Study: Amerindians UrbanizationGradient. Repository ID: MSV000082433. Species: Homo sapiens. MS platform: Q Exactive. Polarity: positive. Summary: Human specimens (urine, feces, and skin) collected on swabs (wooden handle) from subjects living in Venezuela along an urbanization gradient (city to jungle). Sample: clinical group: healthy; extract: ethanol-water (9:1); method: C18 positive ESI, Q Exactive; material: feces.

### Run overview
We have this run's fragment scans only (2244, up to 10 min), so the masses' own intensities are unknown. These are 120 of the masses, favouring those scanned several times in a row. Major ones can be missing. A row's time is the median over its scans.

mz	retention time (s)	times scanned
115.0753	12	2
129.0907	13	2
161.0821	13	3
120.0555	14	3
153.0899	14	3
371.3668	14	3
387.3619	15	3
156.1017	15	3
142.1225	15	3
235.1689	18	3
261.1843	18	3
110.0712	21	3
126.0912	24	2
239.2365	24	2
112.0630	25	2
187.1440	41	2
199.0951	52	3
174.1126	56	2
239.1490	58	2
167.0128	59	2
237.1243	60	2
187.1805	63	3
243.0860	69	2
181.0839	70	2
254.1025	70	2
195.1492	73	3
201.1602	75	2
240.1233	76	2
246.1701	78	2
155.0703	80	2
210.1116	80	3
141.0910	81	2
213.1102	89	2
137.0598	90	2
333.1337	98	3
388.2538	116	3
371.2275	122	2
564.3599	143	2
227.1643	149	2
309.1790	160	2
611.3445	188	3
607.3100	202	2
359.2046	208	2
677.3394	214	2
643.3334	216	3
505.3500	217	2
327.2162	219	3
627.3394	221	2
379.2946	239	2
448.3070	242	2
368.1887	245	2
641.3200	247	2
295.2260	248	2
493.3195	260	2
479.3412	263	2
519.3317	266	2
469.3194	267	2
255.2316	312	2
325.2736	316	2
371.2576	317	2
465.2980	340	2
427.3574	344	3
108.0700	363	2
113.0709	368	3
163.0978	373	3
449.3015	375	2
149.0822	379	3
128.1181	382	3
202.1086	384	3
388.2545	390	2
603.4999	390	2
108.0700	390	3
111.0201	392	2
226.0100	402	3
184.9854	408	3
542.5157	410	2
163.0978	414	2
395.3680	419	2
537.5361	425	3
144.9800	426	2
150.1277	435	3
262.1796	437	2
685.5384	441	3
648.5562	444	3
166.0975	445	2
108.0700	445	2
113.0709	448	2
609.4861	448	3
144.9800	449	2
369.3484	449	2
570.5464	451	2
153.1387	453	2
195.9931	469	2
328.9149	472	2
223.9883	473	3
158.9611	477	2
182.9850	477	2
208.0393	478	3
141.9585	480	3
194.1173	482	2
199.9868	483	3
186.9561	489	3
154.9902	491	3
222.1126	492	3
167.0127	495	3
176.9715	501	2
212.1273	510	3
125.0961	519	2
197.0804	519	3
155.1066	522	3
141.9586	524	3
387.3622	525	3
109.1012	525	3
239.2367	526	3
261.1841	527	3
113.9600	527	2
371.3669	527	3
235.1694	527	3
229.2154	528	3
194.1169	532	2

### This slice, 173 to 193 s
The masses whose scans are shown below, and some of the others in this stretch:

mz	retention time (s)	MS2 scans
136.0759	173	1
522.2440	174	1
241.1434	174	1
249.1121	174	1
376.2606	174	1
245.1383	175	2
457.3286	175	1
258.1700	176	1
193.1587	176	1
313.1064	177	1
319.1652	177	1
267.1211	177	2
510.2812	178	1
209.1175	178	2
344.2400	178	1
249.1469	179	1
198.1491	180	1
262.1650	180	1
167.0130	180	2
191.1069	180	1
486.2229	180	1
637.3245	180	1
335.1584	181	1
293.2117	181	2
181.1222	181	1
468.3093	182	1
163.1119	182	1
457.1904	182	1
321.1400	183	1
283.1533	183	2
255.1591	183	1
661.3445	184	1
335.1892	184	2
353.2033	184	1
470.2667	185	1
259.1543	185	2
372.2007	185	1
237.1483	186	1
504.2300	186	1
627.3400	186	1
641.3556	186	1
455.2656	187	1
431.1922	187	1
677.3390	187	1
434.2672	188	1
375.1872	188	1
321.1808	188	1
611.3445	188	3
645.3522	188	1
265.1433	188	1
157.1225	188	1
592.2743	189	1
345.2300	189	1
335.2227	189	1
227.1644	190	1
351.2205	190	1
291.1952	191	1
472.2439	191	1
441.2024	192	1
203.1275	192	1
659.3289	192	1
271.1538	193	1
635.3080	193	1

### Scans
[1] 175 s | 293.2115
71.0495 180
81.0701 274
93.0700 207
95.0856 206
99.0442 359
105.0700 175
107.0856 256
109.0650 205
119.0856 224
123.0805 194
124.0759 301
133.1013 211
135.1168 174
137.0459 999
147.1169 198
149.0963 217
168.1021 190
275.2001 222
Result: Likely formula C18H28O3 ([M+H]+, ion C18H29O3+).
Peak assignments:
- 71.0495 C4H7O+
- 81.0701 C6H9+
- 93.0700 C7H9+
- 95.0856 C7H11+
- 99.0442 C5H7O2+
- 105.0700 C8H9+
- 107.0856 C8H11+
- 109.0650 C7H9O+
- 119.0856 C9H11+
- 123.0805 C8H11O+
- 133.1013 C10H13+
- 135.1168 C10H15+
- 147.1169 C11H15+
- 149.0963 C10H13O+
- 275.2001 C18H27O2+ loss of H2O

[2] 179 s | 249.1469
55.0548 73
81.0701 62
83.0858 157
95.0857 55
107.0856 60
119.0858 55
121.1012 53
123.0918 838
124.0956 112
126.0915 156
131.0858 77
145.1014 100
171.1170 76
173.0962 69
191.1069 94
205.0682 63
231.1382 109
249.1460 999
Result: Low-mass fragments fit 171.1170 C13H15+, 145.1014 C11H13+, 131.0858 C10H11+, 119.0858 C9H11+, 107.0856 C8H11+, 95.0857 C7H11+, 83.0858 C6H11+, 81.0701 C6H9+, 55.0548 C4H7+.

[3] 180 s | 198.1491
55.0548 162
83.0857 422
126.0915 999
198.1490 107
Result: Composition C11H20NO2+; not identified further.
Peak assignments:
- 55.0548 C4H7+
- 83.0857 C6H11+
- 126.0915 C7H12NO+ loss of C4H8O
- 198.1490 C11H20NO2+ precursor

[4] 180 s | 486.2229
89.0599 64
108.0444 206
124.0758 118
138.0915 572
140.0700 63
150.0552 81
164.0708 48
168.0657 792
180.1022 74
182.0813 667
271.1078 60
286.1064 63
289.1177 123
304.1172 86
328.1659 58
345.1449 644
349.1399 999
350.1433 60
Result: Formula candidates: C23H37NO8P+, score 0.10. Low-mass fragments fit 89.0599 C4H9O2+.

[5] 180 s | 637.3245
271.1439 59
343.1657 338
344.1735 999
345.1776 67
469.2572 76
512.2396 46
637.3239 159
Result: Ion formula probably C34H45N4O8+. Another ion of the same compound would help confirm this.
Peak assignments:
- 271.1439 C16H19N2O2+
- 343.1657 C19H23N2O4+
- 344.1735 C19H24N2O4+•
- 512.2396 C27H34N3O7+
- 637.3239 C34H45N4O8+ precursor

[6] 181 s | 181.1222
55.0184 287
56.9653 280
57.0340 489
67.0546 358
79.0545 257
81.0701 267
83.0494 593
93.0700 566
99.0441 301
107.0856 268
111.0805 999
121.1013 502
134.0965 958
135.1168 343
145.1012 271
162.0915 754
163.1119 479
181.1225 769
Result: Mass differences fit H2O to 163.1119, 2 H2O to 145.1012, CH2O2 to 135.1168. Low-mass fragments fit 135.1168 C10H15+, 134.0965 C9H12N+, 107.0856 C8H11+, 93.0700 C7H9+, 81.0701 C6H9+, 79.0545 C6H7+, 67.0546 C5H7+, 57.0340 C3H5O+, 55.0184 C3H3O+.

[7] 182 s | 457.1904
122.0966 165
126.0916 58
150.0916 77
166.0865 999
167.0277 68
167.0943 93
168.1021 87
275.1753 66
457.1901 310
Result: Formula candidates: C23H29N4O4S+, score 0.42. Low-mass fragments fit 122.0966 C8H12N+.

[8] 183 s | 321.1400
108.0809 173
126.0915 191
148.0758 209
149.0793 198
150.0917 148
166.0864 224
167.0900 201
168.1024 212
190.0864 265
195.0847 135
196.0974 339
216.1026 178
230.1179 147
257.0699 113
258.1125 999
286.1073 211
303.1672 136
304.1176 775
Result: Low-mass fragments fit 108.0809 C7H10N+.

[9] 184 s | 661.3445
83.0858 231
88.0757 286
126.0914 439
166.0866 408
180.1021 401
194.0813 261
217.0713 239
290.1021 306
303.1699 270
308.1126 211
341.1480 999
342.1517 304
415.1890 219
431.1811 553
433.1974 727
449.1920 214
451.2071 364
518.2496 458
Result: Low-mass fragments fit 88.0757 C4H10NO+, 83.0858 C6H11+.

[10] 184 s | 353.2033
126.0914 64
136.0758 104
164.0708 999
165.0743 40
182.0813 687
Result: Formula candidates: C13H29N4O7+, score 0.08.

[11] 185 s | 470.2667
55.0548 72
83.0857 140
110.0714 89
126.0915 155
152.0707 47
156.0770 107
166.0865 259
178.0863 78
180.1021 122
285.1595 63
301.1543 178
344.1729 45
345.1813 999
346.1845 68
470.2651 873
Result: Low-mass fragments fit 83.0857 C6H11+, 55.0548 C4H7+.

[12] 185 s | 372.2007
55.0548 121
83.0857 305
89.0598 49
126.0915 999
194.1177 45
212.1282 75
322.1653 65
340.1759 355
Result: Ion formula probably C18H30NO7+.
Peak assignments:
- 55.0548 C4H7+
- 83.0857 C6H11+
- 89.0598 C4H9O2+
- 126.0915 C7H12NO+
- 194.1177 C11H16NO2+
- 212.1282 C11H18NO3+
- 322.1653 C17H24NO5+
- 340.1759 C17H26NO6+ loss of CH4O

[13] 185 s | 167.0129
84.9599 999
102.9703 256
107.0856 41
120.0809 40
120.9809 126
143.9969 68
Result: Reads as inorganic or metal-containing ion.

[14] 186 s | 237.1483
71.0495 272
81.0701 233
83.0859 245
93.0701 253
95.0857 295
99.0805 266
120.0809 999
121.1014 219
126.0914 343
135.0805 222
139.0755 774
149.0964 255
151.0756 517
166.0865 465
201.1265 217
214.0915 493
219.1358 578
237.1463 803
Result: Mass differences fit 2 H2O to 201.1265. Low-mass fragments fit 95.0857 C7H11+, 93.0701 C7H9+, 83.0859 C6H11+, 81.0701 C6H9+.

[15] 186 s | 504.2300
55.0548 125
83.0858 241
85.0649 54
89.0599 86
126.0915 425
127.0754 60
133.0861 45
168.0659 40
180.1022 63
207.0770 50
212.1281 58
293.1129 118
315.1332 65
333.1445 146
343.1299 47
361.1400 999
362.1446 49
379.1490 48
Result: Low-mass fragments fit 89.0599 C4H9O2+, 83.0858 C6H11+, 55.0548 C4H7+.

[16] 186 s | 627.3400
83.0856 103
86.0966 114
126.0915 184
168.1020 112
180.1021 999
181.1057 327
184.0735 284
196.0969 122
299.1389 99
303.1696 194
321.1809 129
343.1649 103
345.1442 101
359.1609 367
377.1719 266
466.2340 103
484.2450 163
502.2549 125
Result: Likely formula C33H46N4O8 ([M+H]+, ion C33H47N4O8+). Class: Tetrapyrroles and derivatives. A better scan would help confirm this.
Peak assignments:
- 83.0856 C6H11+
- 86.0966 C5H12N+
- 126.0915 C7H12NO+
- 168.1020 C9H14NO2+
- 180.1021 C10H14NO2+
- 196.0969 C10H14NO3+
- 299.1389 C17H19N2O3+
- 303.1696 C17H23N2O3+
- 321.1809 C17H25N2O4+
- 343.1649 C19H23N2O4+
- 345.1442 C18H21N2O5+
- 359.1609 C19H23N2O5+
- 377.1719 C19H25N2O6+
- 466.2340 C26H32N3O5+
- 484.2450 C26H34N3O6+
- 502.2549 C26H36N3O7+

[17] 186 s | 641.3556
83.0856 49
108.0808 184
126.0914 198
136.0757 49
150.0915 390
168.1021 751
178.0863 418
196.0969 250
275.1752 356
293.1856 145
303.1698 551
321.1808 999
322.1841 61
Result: Ion formula probably C34H49N4O8+. Another ion of the same compound would help confirm this.
Peak assignments:
- 83.0856 C6H11+
- 108.0808 C7H10N+
- 126.0914 C7H12NO+
- 136.0757 C8H10NO+
- 150.0915 C9H12NO+
- 168.1021 C9H14NO2+
- 178.0863 C10H12NO2+
- 196.0969 C10H14NO3+
- 275.1752 C16H23N2O2+
- 293.1856 C16H25N2O3+
- 303.1698 C17H23N2O3+
- 321.1808 C17H25N2O4+

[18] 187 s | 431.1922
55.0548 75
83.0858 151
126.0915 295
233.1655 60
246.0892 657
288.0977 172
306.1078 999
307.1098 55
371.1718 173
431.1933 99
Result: Likely formula C21H26N4O6 ([M+H]+, ion C21H27N4O6+).
Peak assignments:
- 55.0548 C4H7+
- 83.0858 C6H11+
- 126.0915 C7H12NO+
- 233.1655 C14H21N2O+
- 246.0892 C14H14O4+•
- 288.0977 C14H14N3O4+
- 306.1078 C14H16N3O5+
- 371.1718 C19H23N4O4+ loss of C2H4O2
- 431.1933 C21H27N4O6+ precursor

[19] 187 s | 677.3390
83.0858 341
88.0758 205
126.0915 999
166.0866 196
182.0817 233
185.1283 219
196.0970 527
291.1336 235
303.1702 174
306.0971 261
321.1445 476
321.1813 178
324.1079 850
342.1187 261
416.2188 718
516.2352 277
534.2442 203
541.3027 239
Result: Low-mass fragments fit 88.0758 C4H10NO+, 83.0858 C6H11+.

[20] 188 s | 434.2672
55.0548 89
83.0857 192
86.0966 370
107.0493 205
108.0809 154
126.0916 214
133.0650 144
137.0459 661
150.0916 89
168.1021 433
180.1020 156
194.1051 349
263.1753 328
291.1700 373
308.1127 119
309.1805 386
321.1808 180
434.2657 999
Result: Ion formula probably C23H36N3O5+. A better scan would help confirm this.
Peak assignments:
- 55.0548 C4H7+
- 83.0857 C6H11+
- 86.0966 C5H12N+
- 107.0493 C7H7O+
- 108.0809 C7H10N+
- 126.0916 C7H12NO+
- 133.0650 C9H9O+
- 150.0916 C9H12NO+
- 168.1021 C9H14NO2+
- 180.1020 C10H14NO2+
- 194.1051 C10H14N2O2+•
- 263.1753 C15H23N2O2+
- 291.1700 C16H23N2O3+
- 309.1805 C16H25N2O4+
- 321.1808 C17H25N2O4+
- 434.2657 C23H36N3O5+ precursor

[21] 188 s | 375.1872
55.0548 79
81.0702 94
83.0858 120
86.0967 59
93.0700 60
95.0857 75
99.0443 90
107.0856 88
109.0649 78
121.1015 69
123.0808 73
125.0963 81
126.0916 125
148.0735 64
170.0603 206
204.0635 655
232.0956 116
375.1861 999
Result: Ion formula probably C15H27N4O7+. The call may need more than this one scan.
Peak assignments:
- 55.0548 C4H7+
- 81.0702 C6H9+
- 83.0858 C6H11+
- 86.0967 C5H12N+
- 93.0700 C7H9+
- 95.0857 C7H11+
- 99.0443 C5H7O2+
- 107.0856 C8H11+
- 109.0649 C7H9O+
- 123.0808 C8H11O+
- 125.0963 C8H13O+
- 126.0916 C7H12NO+
- 170.0603 C11H8NO+
- 232.0956 C13H14NO3+
- 375.1861 C15H27N4O7+ precursor

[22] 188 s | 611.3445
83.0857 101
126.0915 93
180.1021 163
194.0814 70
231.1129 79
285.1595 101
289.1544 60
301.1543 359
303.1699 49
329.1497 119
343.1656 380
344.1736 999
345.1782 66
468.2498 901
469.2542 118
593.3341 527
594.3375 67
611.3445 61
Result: Likely formula C33H46N4O7 ([M+H]+, ion C33H47N4O7+). Class: Tetrapyrroles and derivatives.
Peak assignments:
- 83.0857 C6H11+
- 126.0915 C7H12NO+
- 180.1021 C10H14NO2+
- 194.0814 C10H12NO3+
- 231.1129 C13H15N2O2+
- 285.1595 C17H21N2O2+
- 289.1544 C16H21N2O3+
- 301.1543 C17H21N2O3+
- 303.1699 C17H23N2O3+
- 329.1497 C18H21N2O4+
- 343.1656 C19H23N2O4+
- 468.2498 C26H34N3O5+
- 593.3341 C33H45N4O6+ loss of H2O
- 611.3445 C33H47N4O7+ precursor

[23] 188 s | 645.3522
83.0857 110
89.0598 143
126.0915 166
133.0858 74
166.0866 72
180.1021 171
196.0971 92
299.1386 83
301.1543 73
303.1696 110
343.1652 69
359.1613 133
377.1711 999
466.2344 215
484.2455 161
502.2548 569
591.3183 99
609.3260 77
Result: Likely formula C33H48N4O9 ([M+H]+, ion C33H49N4O9+).
Peak assignments:
- 83.0857 C6H11+
- 126.0915 C7H12NO+
- 166.0866 C9H12NO2+
- 180.1021 C10H14NO2+
- 196.0971 C10H14NO3+
- 299.1386 C17H19N2O3+
- 301.1543 C17H21N2O3+
- 303.1696 C17H23N2O3+
- 343.1652 C19H23N2O4+
- 359.1613 C19H23N2O5+
- 377.1711 C19H25N2O6+
- 466.2344 C26H32N3O5+
- 502.2548 C26H36N3O7+
- 591.3183 C33H43N4O6+ loss of 3 H2O
- 609.3260 C33H45N4O7+ loss of 2 H2O

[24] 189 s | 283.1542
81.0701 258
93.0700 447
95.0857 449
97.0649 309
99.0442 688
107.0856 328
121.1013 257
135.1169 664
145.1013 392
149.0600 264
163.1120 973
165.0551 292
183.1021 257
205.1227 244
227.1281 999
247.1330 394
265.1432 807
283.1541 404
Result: Composition C15H23O5+; not identified further.
Peak assignments:
- 81.0701 C6H9+
- 93.0700 C7H9+
- 95.0857 C7H11+
- 97.0649 C6H9O+
- 99.0442 C5H7O2+
- 107.0856 C8H11+
- 135.1169 C10H15+
- 145.1013 C11H13+
- 149.0600 C9H9O2+
- 163.1120 C11H15O+
- 165.0551 C9H9O3+
- 183.1021 C10H15O3+
- 205.1227 C13H17O2+ loss of C2H6O3
- 227.1281 C12H19O4+ loss of C3H4O
- 247.1330 C15H19O3+ loss of 2 H2O
- 265.1432 C15H21O4+ loss of H2O
- 283.1541 C15H23O5+ precursor

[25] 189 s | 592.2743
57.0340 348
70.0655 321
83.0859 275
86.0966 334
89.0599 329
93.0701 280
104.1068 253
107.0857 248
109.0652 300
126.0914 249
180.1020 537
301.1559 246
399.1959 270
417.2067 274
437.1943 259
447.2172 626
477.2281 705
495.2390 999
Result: Low-mass fragments fit 109.0652 C7H9O+, 107.0857 C8H11+, 104.1068 C5H14NO+, 93.0701 C7H9+, 89.0599 C4H9O2+, 86.0966 C5H12N+, 83.0859 C6H11+, 70.0655 C4H8N+, 57.0340 C3H5O+. Possible markers: 104.1068 (choline), 89.0599 (polyethylene glycol unit), 86.0966 (leucine or isoleucine immonium).

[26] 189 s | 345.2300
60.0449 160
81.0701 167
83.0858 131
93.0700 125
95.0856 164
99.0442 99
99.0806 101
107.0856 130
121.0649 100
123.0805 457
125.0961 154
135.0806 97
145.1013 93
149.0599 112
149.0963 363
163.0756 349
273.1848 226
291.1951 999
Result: Low-mass fragments fit 145.1013 C11H13+, 107.0856 C8H11+, 95.0856 C7H11+, 93.0700 C7H9+, 83.0858 C6H11+, 81.0701 C6H9+, 60.0449 C2H6NO+.

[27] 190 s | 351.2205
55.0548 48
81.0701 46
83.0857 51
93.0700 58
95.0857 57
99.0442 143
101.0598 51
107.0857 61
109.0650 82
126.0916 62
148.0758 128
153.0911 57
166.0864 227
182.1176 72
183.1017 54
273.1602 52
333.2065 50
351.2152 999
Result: Low-mass fragments fit 107.0857 C8H11+, 95.0857 C7H11+, 93.0700 C7H9+, 83.0857 C6H11+, 81.0701 C6H9+, 55.0548 C4H7+.

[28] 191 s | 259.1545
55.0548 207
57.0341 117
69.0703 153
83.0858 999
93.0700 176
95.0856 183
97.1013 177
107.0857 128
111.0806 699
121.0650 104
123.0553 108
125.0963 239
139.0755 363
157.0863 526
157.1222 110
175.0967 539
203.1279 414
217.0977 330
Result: Likely formula C13H22O5 ([M+H]+, ion C13H23O5+).
Peak assignments:
- 55.0548 C4H7+
- 57.0341 C3H5O+
- 69.0703 C5H9+
- 83.0858 C6H11+
- 93.0700 C7H9+
- 95.0856 C7H11+
- 97.1013 C7H13+
- 107.0857 C8H11+
- 111.0806 C7H11O+
- 121.0650 C8H9O+
- 125.0963 C8H13O+
- 139.0755 C8H11O2+
- 157.0863 C8H13O3+
- 157.1222 C9H17O2+
- 175.0967 C8H15O4+ loss of C5H8O
- 203.1279 C10H19O4+ loss of C3H4O

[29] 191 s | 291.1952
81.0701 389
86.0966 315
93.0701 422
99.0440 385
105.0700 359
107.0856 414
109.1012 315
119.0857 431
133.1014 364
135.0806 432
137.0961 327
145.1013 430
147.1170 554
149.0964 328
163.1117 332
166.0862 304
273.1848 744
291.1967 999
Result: Mass differences fit H2O to 273.1848. Low-mass fragments fit 147.1170 C11H15+, 145.1013 C11H13+, 133.1014 C10H13+, 119.0857 C9H11+, 109.1012 C8H13+, 107.0856 C8H11+, 105.0700 C8H9+, 93.0701 C7H9+, 86.0966 C5H12N+, 81.0701 C6H9+. Possible markers: 86.0966 (leucine or isoleucine immonium).

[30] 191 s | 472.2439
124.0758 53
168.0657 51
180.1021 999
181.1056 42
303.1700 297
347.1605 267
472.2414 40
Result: Likely formula C25H33N3O6 ([M+H]+, ion C25H34N3O6+). A better scan would help confirm this.
Peak assignments:
- 124.0758 C7H10NO+
- 168.0657 C8H10NO3+
- 180.1021 C10H14NO2+
- 303.1700 C17H23N2O3+
- 347.1605 C18H23N2O5+
- 472.2414 C25H34N3O6+ precursor

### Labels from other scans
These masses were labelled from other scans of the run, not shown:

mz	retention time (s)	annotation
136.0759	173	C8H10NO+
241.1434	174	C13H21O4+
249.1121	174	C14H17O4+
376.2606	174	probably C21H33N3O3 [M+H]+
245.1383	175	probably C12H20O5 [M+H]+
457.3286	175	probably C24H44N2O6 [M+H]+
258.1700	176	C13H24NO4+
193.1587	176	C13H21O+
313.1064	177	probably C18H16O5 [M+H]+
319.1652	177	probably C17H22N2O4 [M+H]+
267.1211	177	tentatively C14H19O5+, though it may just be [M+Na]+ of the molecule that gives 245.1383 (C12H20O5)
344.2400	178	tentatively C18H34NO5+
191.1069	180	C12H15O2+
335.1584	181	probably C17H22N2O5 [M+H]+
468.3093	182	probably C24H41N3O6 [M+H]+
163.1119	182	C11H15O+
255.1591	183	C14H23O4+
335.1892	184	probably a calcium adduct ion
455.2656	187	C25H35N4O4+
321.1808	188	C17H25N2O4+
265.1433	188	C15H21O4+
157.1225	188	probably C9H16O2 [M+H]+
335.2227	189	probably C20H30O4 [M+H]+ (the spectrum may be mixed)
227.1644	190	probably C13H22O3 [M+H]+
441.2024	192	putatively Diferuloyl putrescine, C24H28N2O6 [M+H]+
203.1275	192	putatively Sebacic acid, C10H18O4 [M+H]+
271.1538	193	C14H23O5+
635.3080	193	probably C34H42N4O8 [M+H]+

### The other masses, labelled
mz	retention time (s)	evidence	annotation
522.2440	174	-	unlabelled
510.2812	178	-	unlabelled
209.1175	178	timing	probably [M+H-2H2O]+ of the molecule that gives 245.1383 (C12H20O5)
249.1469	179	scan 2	unlabelled
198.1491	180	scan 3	C11H20NO2+
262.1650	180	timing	probably [M+NH4]+ of the molecule that gives 245.1383 (C12H20O5)
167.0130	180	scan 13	probably an inorganic or metal-containing ion
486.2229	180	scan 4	unlabelled
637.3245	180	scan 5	tentatively C34H45N4O8+
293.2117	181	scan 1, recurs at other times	probably C18H28O3 [M+H]+ (perhaps background, or a peak's tail)
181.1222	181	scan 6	unlabelled
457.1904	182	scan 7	unlabelled
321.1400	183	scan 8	unlabelled
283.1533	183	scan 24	C15H23O5+
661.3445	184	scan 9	unlabelled
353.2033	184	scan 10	unlabelled
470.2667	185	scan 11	unlabelled
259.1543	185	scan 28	probably C13H22O5 [M+H]+
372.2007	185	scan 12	tentatively C18H30NO7+
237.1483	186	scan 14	unlabelled
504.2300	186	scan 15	unlabelled
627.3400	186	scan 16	probably C33H46N4O8 [M+H]+
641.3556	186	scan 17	tentatively C34H49N4O8+
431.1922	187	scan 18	probably C21H26N4O6 [M+H]+
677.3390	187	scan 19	unlabelled
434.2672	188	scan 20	tentatively C23H36N3O5+
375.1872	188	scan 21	tentatively C15H27N4O7+
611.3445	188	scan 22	probably C33H46N4O7 [M+H]+
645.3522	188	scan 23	probably C33H48N4O9 [M+H]+
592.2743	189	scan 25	unlabelled
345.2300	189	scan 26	unlabelled
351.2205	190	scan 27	unlabelled
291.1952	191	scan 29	unlabelled
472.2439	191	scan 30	probably C25H33N3O6 [M+H]+
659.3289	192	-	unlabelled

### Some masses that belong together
- At 175 s, 3 masses probably come from one molecule, C12H20O5: 245.1383 [M+H]+, 262.1650 [M+NH4]+ and 209.1175 [M+H-2H2O]+.